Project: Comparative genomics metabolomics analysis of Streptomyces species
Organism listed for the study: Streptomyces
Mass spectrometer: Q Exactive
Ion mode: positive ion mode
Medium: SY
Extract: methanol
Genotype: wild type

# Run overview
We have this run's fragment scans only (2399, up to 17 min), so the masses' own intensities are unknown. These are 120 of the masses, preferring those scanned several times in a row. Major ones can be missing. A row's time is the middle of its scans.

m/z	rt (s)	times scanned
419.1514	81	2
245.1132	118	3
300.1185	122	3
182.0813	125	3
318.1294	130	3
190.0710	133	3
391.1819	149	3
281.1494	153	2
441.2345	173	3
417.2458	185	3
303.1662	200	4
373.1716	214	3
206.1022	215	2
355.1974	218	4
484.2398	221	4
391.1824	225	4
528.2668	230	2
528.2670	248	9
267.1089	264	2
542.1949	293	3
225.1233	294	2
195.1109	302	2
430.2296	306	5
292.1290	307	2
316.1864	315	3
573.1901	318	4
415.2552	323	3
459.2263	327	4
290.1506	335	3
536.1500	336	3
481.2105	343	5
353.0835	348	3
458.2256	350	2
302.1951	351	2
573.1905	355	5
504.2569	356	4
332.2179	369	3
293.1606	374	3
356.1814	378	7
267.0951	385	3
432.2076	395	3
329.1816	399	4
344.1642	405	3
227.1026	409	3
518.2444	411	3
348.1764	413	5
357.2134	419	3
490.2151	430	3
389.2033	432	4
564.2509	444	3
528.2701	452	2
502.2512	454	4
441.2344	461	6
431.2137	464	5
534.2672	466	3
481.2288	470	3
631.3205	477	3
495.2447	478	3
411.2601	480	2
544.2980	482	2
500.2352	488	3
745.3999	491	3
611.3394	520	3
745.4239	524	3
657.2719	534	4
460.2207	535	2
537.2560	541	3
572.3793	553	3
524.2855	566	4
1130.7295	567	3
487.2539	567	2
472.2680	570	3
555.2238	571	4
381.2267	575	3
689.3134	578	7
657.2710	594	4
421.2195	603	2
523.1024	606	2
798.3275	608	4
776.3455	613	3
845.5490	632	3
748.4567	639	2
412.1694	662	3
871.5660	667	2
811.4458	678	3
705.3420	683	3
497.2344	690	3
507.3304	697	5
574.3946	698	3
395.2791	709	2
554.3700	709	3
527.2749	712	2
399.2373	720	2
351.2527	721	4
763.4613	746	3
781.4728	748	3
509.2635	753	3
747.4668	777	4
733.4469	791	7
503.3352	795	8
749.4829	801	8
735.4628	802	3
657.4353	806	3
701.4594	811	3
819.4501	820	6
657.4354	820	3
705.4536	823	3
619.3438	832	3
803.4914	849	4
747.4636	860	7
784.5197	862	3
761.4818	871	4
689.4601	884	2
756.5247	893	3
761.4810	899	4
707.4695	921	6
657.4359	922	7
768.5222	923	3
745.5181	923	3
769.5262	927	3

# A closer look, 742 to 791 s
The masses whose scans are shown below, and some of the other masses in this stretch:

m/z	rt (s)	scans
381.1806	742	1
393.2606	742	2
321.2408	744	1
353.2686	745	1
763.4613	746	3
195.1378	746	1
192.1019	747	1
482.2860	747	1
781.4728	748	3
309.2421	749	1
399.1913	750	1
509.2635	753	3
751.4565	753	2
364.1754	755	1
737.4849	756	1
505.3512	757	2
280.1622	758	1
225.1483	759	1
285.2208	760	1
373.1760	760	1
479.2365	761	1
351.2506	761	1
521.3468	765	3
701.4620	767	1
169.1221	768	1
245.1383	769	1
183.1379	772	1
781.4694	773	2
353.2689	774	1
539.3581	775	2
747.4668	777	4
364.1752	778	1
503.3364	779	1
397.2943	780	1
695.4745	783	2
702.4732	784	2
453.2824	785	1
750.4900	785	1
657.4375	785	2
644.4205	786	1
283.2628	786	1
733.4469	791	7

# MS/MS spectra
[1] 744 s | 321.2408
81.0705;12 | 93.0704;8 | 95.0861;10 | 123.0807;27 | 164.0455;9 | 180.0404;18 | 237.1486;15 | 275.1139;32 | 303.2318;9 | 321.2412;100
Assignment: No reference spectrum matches. Formula: undetermined. Neutral losses: H2O to 303.2318. Small ions: 123.0807 C8H11O+, 95.0861 C7H11+, 93.0704 C7H9+, 81.0705 C6H9+.

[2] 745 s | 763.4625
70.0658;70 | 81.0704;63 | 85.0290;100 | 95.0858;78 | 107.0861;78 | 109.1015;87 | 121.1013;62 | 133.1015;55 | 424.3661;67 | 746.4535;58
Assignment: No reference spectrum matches. Formula: undetermined. Small ions: 133.1015 C10H13+, 121.1013 C9H13+, 109.1015 C8H13+, 107.0861 C8H11+, 95.0858 C7H11+, 85.0290 C4H5O2+, 81.0704 C6H9+.

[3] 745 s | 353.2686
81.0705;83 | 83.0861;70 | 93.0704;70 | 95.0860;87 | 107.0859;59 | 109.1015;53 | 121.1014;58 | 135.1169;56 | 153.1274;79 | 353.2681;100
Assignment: Tentatively the lipid MG 18:2;O (C21H38O5, [M+H-H2O]+).
Assigned peaks: 81.0705 = C6H9+ | 83.0861 = C6H11+ | 93.0704 = C7H9+ | 95.0860 = C7H11+ | 107.0859 = C8H11+ | 109.1015 = C8H13+ | 121.1014 = C9H13+ | 135.1169 = C10H15+ | 153.1274 = C10H17O+ | 353.2681 = precursor

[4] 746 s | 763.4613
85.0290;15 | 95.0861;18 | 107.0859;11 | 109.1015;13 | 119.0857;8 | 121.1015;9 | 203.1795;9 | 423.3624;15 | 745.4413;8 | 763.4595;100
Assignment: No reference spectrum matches. Formula: undetermined. Small ions: 121.1015 C9H13+, 119.0857 C9H11+, 109.1015 C8H13+, 107.0859 C8H11+, 95.0861 C7H11+, 85.0290 C4H5O2+.

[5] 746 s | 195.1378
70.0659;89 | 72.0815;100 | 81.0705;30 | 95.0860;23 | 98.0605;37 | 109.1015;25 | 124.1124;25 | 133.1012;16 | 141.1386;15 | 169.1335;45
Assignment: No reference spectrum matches. Formula: undetermined. Small ions: 141.1386 C8H17N2+, 133.1012 C10H13+, 124.1124 C8H14N+, 109.1015 C8H13+, 95.0860 C7H11+.

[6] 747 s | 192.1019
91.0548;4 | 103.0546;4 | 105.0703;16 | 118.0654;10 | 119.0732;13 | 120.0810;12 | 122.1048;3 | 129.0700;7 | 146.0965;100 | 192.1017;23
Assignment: [M+H-H2O]+ of C11H15NO3; probably 2-[(2-hydroxy-2-phenylethyl)amino]propanoic acid, CC(NCC(O)c1ccccc1)C(=O)O or a near isomer.
Structure candidates, most likely first: 2-[(2-hydroxy-2-phenylethyl)amino]propanoic acid, CC(NCC(O)c1ccccc1)C(=O)O as [M+H-H2O]+ 0.31 | 2-[[(E)-2-phenylethenyl]amino]propanoic acid, CC(NC=Cc1ccccc1)C(=O)O as [M+H]+ 0.08 | 2-(1,3-dihydroisoindol-2-yl)propanoic acid, CC(C(=O)O)N1Cc2ccccc2C1 as [M+H]+ 0.04 | something else 0.57
Assigned peaks: 91.0548 = C7H7+ | 105.0703 = C8H9+ | 118.0654 = C8H8N+ | 119.0732 = C8H9N+• | 120.0810 = C8H10N+ | 129.0700 = C10H9+ | 146.0965 = C10H12N+ | 192.1017 = precursor

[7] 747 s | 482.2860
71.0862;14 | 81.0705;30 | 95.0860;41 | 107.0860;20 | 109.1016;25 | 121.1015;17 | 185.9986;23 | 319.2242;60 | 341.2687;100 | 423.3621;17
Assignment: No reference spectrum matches. Tentative formulas, best first: C24H40N3O7+ 0.25. Neutral losses: C2H8NO4P to 341.2687. Small ions: 121.1015 C9H13+, 109.1016 C8H13+, 107.0860 C8H11+, 95.0860 C7H11+.

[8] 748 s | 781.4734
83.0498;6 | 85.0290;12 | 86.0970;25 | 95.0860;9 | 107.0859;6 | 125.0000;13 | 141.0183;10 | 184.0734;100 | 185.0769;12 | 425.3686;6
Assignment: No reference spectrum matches. Formula: undetermined. Small ions: 141.0183 C6H5O4+, 107.0859 C8H11+, 95.0860 C7H11+, 86.0970 C5H12N+, 85.0290 C4H5O2+.

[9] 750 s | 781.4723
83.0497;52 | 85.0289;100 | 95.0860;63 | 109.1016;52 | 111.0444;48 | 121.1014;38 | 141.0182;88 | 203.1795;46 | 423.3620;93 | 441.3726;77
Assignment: Ion C42H69O13+, likely [M+H]+ of C42H68O13; structure open.
Assigned peaks: 83.0497 = C5H7O+ | 85.0289 = C4H5O2+ | 95.0860 = C7H11+ | 109.1016 = C8H13+ | 111.0444 = C6H7O2+ | 121.1014 = C9H13+ | 141.0182 = C6H5O4+ | 203.1795 = C15H23+ | 423.3620 = C30H47O+ | 441.3726 = C30H49O2+

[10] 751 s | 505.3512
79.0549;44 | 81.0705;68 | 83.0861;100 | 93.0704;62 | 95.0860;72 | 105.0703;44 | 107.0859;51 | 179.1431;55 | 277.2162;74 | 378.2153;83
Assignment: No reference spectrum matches. Formula: undetermined. Small ions: 107.0859 C8H11+, 105.0703 C8H9+, 95.0860 C7H11+, 93.0704 C7H9+, 83.0861 C6H11+, 79.0549 C6H7+.

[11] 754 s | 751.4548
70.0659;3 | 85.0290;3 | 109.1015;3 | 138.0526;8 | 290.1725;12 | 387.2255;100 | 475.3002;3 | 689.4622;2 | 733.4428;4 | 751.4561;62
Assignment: Formula only (level 4): C41H67O10P, [M+H]+.

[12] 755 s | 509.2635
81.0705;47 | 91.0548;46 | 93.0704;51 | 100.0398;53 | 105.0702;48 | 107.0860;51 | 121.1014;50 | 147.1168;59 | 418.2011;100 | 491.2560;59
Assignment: Ion C29H37N2O6+, likely [M+H]+ of C29H36N2O6; structure open.
Assigned peaks: 81.0705 = C6H9+ | 91.0548 = C7H7+ | 93.0704 = C7H9+ | 100.0398 = C4H6NO2+ | 105.0702 = C8H9+ | 107.0860 = C8H11+ | 121.1014 = C9H13+ | 147.1168 = C11H15+ | 418.2011 = C26H28NO4+ | 491.2560 = C29H35N2O5+

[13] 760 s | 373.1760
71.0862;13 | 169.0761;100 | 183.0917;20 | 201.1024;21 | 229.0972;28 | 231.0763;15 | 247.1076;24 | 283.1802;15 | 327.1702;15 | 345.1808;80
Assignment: Ion C20H25N2O5+, likely [M+H]+ of C20H24N2O5; structure open.
Assigned peaks: 71.0862 = C5H11+ | 169.0761 = C11H9N2+ | 183.0917 = C12H11N2+ | 201.1024 = C12H13N2O+ | 229.0972 = C13H13N2O2+ | 231.0763 = C12H11N2O3+ | 247.1076 = C13H15N2O3+ | 283.1802 = C18H23N2O+ | 327.1702 = C19H23N2O3+ | 345.1808 = C19H25N2O4+

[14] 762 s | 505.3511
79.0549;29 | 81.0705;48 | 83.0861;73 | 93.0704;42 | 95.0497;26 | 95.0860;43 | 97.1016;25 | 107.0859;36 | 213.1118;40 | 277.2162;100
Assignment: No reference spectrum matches. Tentative formulas, best first: C30H49O6+ 0.27. Small ions: 107.0859 C8H11+, 97.1016 C7H13+, 95.0860 C7H11+, 95.0497 C6H7O+, 93.0704 C7H9+, 83.0861 C6H11+, 81.0705 C6H9+.

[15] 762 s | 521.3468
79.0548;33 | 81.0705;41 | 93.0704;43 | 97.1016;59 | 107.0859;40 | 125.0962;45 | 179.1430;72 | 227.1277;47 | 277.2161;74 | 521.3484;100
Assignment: Tentative composition C30H49O7+.
Assigned peaks: 79.0548 = C6H7+ | 81.0705 = C6H9+ | 93.0704 = C7H9+ | 97.1016 = C7H13+ | 107.0859 = C8H11+ | 125.0962 = C8H13O+ | 179.1430 = C12H19O+ | 227.1277 = C12H19O4+ | 277.2161 = C18H29O2+ | 521.3484 = precursor

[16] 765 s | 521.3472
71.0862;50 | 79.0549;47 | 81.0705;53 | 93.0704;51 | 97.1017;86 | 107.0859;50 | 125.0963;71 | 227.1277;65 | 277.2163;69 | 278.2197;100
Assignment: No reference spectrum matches. Formula: undetermined. Small ions: 125.0963 C8H13O+, 107.0859 C8H11+, 97.1017 C7H13+, 93.0704 C7H9+.

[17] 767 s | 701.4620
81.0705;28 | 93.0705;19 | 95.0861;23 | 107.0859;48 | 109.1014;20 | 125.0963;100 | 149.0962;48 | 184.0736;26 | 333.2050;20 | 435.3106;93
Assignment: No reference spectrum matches. Formula: undetermined. Small ions: 149.0962 C10H13O+, 125.0963 C8H13O+, 109.1014 C8H13+, 107.0859 C8H11+, 95.0861 C7H11+.

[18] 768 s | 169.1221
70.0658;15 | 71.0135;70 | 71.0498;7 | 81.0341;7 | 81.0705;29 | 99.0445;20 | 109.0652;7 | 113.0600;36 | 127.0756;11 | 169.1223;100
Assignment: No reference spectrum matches. Formula: undetermined. Neutral losses: C3H6 to 127.0756, C4H8 to 113.0600. Small ions: 127.0756 C7H11O2+, 113.0600 C6H9O2+, 109.0652 C7H9O+, 99.0445 C5H7O2+, 81.0705 C6H9+.

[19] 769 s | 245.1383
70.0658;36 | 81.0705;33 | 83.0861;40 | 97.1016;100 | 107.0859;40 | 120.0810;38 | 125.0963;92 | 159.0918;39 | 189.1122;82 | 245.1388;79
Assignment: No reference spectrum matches. Formula: undetermined. Neutral losses: C6H10O5 to 83.0861. Small ions: 159.0918 C10H11N2+, 125.0963 C8H13O+, 120.0810 C8H10N+, 107.0859 C8H11+, 97.1016 C7H13+, 83.0861 C6H11+, 81.0705 C6H9+.

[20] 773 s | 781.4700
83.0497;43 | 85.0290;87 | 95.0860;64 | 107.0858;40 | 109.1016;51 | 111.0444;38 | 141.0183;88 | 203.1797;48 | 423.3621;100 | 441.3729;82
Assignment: Ion C42H69O13+, likely [M+H]+ of C42H68O13; structure open.
Assigned peaks: 83.0497 = C5H7O+ | 85.0290 = C4H5O2+ | 95.0860 = C7H11+ | 107.0858 = C8H11+ | 109.1016 = C8H13+ | 111.0444 = C6H7O2+ | 141.0183 = C6H5O4+ | 203.1797 = C15H23+ | 423.3621 = C30H47O+ | 441.3729 = C30H49O2+

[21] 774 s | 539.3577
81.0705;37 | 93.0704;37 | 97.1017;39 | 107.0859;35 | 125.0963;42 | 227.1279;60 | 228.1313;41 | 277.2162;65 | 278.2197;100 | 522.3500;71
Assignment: Ion formula C30H51O8+; adduct and structure open.
Assigned peaks: 81.0705 = C6H9+ | 93.0704 = C7H9+ | 97.1017 = C7H13+ | 107.0859 = C8H11+ | 125.0963 = C8H13O+ | 227.1279 = C12H19O4+ | 277.2162 = C18H29O2+

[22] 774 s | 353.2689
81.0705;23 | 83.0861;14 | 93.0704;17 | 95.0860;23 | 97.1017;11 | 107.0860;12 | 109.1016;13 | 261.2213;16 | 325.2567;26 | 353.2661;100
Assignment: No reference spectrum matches. Formula: undetermined. Small ions: 109.1016 C8H13+, 107.0860 C8H11+, 97.1017 C7H13+, 95.0860 C7H11+, 93.0704 C7H9+, 83.0861 C6H11+, 81.0705 C6H9+.

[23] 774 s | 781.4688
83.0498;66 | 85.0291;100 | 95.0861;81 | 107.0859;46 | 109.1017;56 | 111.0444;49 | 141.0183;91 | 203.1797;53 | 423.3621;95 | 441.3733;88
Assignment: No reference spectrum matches. Formula: undetermined. Small ions: 141.0183 C6H5O4+, 111.0444 C6H7O2+, 109.1017 C8H13+, 107.0859 C8H11+, 95.0861 C7H11+.

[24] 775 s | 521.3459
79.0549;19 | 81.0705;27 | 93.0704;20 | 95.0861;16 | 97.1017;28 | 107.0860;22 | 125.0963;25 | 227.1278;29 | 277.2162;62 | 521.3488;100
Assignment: Tentative composition C30H49O7+.
Assigned peaks: 79.0549 = C6H7+ | 81.0705 = C6H9+ | 93.0704 = C7H9+ | 95.0861 = C7H11+ | 97.1017 = C7H13+ | 107.0860 = C8H11+ | 125.0963 = C8H13O+ | 227.1278 = C12H19O4+ | 277.2162 = C18H29O2+ | 521.3488 = precursor

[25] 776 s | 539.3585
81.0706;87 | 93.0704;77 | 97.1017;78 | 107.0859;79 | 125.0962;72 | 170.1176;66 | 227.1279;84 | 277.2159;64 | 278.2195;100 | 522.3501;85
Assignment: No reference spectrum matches. Formula: undetermined. Small ions: 170.1176 C9H16NO2+, 125.0962 C8H13O+, 107.0859 C8H11+, 97.1017 C7H13+, 93.0704 C7H9+.

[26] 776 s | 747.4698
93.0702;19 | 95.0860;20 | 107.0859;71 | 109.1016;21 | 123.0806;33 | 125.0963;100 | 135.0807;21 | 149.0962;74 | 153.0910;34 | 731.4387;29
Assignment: Tentative composition C42H67O11+. A better scan would help confirm this.
Assigned peaks: 93.0702 = C7H9+ | 95.0860 = C7H11+ | 107.0859 = C8H11+ | 109.1016 = C8H13+ | 123.0806 = C8H11O+ | 125.0963 = C8H13O+ | 135.0807 = C9H11O+ | 149.0962 = C10H13O+ | 153.0910 = C9H13O2+ | 731.4387 = C41H63O11+

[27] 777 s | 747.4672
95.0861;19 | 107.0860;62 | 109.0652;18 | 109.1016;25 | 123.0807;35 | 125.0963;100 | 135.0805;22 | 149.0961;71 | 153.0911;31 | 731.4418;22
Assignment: Tentative composition C42H67O11+. A better scan would help confirm this.
Assigned peaks: 95.0861 = C7H11+ | 107.0860 = C8H11+ | 109.0652 = C7H9O+ | 109.1016 = C8H13+ | 123.0807 = C8H11O+ | 125.0963 = C8H13O+ | 135.0805 = C9H11O+ | 149.0961 = C10H13O+ | 153.0911 = C9H13O2+

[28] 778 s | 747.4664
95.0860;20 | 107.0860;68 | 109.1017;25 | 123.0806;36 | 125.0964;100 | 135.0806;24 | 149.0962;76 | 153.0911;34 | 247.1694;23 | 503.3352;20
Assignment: Tentative composition C42H67O11+. A better scan would help confirm this.
Assigned peaks: 95.0860 = C7H11+ | 107.0860 = C8H11+ | 109.1017 = C8H13+ | 123.0806 = C8H11O+ | 125.0964 = C8H13O+ | 135.0806 = C9H11O+ | 149.0962 = C10H13O+ | 153.0911 = C9H13O2+ | 247.1694 = C16H23O2+

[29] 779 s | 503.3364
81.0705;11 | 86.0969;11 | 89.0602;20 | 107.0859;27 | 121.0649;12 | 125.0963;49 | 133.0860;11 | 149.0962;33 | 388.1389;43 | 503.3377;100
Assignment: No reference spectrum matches. Formula: undetermined. Small ions: 149.0962 C10H13O+, 133.0860 C6H13O3+, 125.0963 C8H13O+, 121.0649 C8H9O+, 107.0859 C8H11+, 89.0602 C4H9O2+, 86.0969 C5H12N+, 81.0705 C6H9+.

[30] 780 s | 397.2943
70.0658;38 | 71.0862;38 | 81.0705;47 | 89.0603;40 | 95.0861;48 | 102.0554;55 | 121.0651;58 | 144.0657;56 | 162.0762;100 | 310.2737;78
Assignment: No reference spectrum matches. Formula: undetermined. Small ions: 162.0762 C6H12NO4+, 144.0657 C6H10NO3+, 121.0651 C8H9O+, 102.0554 C4H8NO2+, 95.0861 C7H11+, 89.0603 C4H9O2+.

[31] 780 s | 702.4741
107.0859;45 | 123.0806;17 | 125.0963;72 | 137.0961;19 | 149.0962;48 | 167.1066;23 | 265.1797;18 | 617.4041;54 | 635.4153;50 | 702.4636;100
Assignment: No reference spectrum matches. Formula: undetermined. Small ions: 149.0962 C10H13O+, 137.0961 C9H13O+, 125.0963 C8H13O+, 123.0806 C8H11O+, 107.0859 C8H11+.

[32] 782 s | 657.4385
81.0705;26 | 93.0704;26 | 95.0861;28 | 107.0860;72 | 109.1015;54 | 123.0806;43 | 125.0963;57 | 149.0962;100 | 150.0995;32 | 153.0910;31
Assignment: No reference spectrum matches. Formula: undetermined. Small ions: 149.0962 C10H13O+, 125.0963 C8H13O+, 123.0806 C8H11O+, 109.1015 C8H13+, 107.0860 C8H11+, 95.0861 C7H11+, 93.0704 C7H9+.

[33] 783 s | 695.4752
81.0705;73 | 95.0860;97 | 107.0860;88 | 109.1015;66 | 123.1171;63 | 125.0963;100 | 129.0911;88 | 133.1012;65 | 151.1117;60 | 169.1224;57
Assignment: Tentative composition C39H67O10+.
Structure candidates for C39H66O10 [M+H]+, most likely first: CC1CC(C)C(O)(CO)OC1C1CC(C)C(C2(C)CCC(C3(C)CC(C)C4(OC(CC5CCC(C)C(C(C)C(=O)O)O5)CCC4C)O3)O2)O1 0.04 | COC1CC(CC2CCC(C)C(C(C)C(=O)O)O2)OC2(OC(C)(C3CCC(C)(C4OC(C5OC(O)C(C)CC5C)CC4C)O3)CC2C)C1C 0.04 | CC(=CC(C)C(=O)O)CCC(O)CC1CC(O)C(C)C2(O1)OC(C)(C1CCC(C)(C3OC(C4OC(CO)C(C)CC4C)CC3C)O1)CC2C 0.04 | something else 0.88
Assigned peaks: 81.0705 = C6H9+ | 95.0860 = C7H11+ | 107.0860 = C8H11+ | 109.1015 = C8H13+ | 123.1171 = C9H15+ | 125.0963 = C8H13O+ | 129.0911 = C7H13O2+ | 133.1012 = C10H13+ | 151.1117 = C10H15O+ | 169.1224 = C10H17O2+

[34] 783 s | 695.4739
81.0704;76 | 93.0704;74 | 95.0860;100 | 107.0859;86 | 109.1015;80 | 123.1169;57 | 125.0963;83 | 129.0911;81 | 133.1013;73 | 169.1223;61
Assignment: Tentative composition C39H67O10+.
Structure candidates for C39H66O10 [M+H]+, most likely first: CC1CC(C)C(O)(CO)OC1C1CC(C)C(C2(C)CCC(C3(C)CC(C)C4(OC(CC5CCC(C)C(C(C)C(=O)O)O5)CCC4C)O3)O2)O1 0.04 | COC1CC(CC2CCC(C)C(C(C)C(=O)O)O2)OC2(OC(C)(C3CCC(C)(C4OC(C5OC(O)C(C)CC5C)CC4C)O3)CC2C)C1C 0.04 | CC(=CC(C)C(=O)O)CCC(O)CC1CC(O)C(C)C2(O1)OC(C)(C1CCC(C)(C3OC(C4OC(CO)C(C)CC4C)CC3C)O1)CC2C 0.04 | something else 0.88
Assigned peaks: 81.0704 = C6H9+ | 93.0704 = C7H9+ | 95.0860 = C7H11+ | 107.0859 = C8H11+ | 109.1015 = C8H13+ | 123.1169 = C9H15+ | 125.0963 = C8H13O+ | 129.0911 = C7H13O2+ | 133.1013 = C10H13+ | 169.1223 = C10H17O2+

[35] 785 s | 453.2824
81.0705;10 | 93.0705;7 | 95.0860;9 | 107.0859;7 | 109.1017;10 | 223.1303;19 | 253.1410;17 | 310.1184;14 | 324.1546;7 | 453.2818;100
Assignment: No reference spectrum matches. Formula: undetermined. Small ions: 109.1017 C8H13+, 107.0859 C8H11+, 95.0860 C7H11+, 93.0705 C7H9+, 81.0705 C6H9+.

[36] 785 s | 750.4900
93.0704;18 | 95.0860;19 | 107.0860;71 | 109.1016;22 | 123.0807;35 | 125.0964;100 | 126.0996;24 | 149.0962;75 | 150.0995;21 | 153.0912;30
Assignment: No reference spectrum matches. Formula: undetermined. Small ions: 153.0912 C9H13O2+, 149.0962 C10H13O+, 125.0964 C8H13O+, 123.0807 C8H11O+, 109.1016 C8H13+, 107.0860 C8H11+, 95.0860 C7H11+, 93.0704 C7H9+.

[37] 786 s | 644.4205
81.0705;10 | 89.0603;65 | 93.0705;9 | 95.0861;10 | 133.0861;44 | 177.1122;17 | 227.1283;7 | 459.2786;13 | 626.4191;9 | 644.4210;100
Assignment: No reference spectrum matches. Tentative formulas, best first: C30H62NO13+ 0.67. Assuming C30H62NO13+: assigned ions: 227.1283 C12H19O4+, 177.1122 C8H17O4+, 133.0861 C6H13O3+, 95.0861 C7H11+, 93.0705 C7H9+, 89.0603 C4H9O2+, 81.0705 C6H9+.

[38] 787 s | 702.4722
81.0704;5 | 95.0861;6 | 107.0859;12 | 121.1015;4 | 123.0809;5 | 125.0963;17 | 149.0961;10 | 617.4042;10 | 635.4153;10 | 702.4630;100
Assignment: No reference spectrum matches. Formula: undetermined. Small ions: 149.0961 C10H13O+, 125.0963 C8H13O+, 123.0809 C8H11O+, 121.1015 C9H13+, 107.0859 C8H11+, 95.0861 C7H11+, 81.0704 C6H9+.

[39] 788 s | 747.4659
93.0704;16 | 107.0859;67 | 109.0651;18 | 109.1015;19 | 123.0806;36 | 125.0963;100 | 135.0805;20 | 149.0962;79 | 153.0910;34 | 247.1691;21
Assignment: Tentative composition C42H67O11+. A better scan would help confirm this.
Assigned peaks: 93.0704 = C7H9+ | 107.0859 = C8H11+ | 109.0651 = C7H9O+ | 109.1015 = C8H13+ | 123.0806 = C8H11O+ | 125.0963 = C8H13O+ | 135.0805 = C9H11O+ | 149.0962 = C10H13O+ | 153.0910 = C9H13O2+ | 247.1691 = C16H23O2+

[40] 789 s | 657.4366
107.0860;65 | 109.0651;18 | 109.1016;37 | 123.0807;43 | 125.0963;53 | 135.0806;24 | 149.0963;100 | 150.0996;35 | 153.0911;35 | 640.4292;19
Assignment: Tentatively C=CC=CCCC1OC2CCC3(C)OC4C(O)CC5(C)OC(CCC=C(C)C(C)=CC=O)C(C)CC5OC4CC3OC2CCC1(C)O or a related isomer (C39H60O8, [M+H]+).
Structure candidates for C39H60O8 [M+H]+, most likely first: C=CC=CCCC1OC2CCC3(C)OC4C(O)CC5(C)OC(CCC=C(C)C(C)=CC=O)C(C)CC5OC4CC3OC2CCC1(C)O 0.17 | C=CC=CCCC1CC(C)(O)CC2OC3CC4OC5CC(C)C(CCC=C(C)C(C)=CC=O)OC5(C)CC(O)C4OC3(C)CCC2O1 0.10 | something else 0.73
Assigned peaks: 107.0860 = C8H11+ | 109.0651 = C7H9O+ | 109.1016 = C8H13+ | 123.0807 = C8H11O+ | 125.0963 = C8H13O+ | 135.0806 = C9H11O+ | 149.0963 = C10H13O+ | 153.0911 = C9H13O2+

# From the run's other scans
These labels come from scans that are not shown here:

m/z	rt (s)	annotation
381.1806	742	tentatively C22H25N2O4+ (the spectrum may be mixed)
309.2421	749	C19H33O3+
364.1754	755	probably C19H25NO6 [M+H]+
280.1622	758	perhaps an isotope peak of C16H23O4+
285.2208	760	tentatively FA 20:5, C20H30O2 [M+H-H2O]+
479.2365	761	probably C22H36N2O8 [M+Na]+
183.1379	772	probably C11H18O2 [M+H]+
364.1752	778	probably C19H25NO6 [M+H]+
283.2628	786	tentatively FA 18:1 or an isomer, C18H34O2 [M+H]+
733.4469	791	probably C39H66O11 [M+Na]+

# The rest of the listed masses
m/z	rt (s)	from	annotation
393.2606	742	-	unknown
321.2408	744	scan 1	unknown
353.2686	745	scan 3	tentatively MG 18:2;O, C21H38O5 [M+H-H2O]+
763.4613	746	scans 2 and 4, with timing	probably [M+H-H2O]+ of the molecule that gives 781.4728 (C42H68O13)
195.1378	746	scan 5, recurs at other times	unknown (perhaps background, or a peak's tail)
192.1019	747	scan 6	likely 2-[(2-hydroxy-2-phenylethyl)amino]propanoic acid or an isomer, C11H15NO3 [M+H-H2O]+
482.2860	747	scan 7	unknown
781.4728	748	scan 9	probably C42H68O13 [M+H]+
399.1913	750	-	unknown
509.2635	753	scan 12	probably C29H36N2O6 [M+H]+
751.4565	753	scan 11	probably C41H67O10P [M+H]+
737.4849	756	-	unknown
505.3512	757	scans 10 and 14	unknown
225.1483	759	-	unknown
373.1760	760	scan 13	probably C20H24N2O5 [M+H]+
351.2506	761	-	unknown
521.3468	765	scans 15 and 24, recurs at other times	tentatively C30H49O7+ (perhaps background, or a peak's tail)
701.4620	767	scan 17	unknown
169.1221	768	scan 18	unknown
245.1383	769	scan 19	unknown
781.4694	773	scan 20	probably C42H68O13 [M+H]+
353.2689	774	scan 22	unknown
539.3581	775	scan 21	C30H51O8+
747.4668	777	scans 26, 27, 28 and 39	tentatively C42H67O11+
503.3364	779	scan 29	unknown
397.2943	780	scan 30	unknown
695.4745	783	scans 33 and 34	tentatively C39H67O10+
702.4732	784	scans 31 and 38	unknown
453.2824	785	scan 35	unknown
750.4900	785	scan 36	unknown
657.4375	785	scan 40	tentatively C=CC=CCCC1OC2CCC3(C)OC4C(O)CC5(C)OC(CCC=C(C)C(C)=CC=O)C(C)CC5OC4CC3OC2CCC1(C)O or an isomer, C39H60O8 [M+H]+
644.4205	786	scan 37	unknown

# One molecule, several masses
- At 748 s, 2 masses probably come from one molecule, C42H68O13: 781.4728 [M+H]+ and 763.4613 [M+H-H2O]+.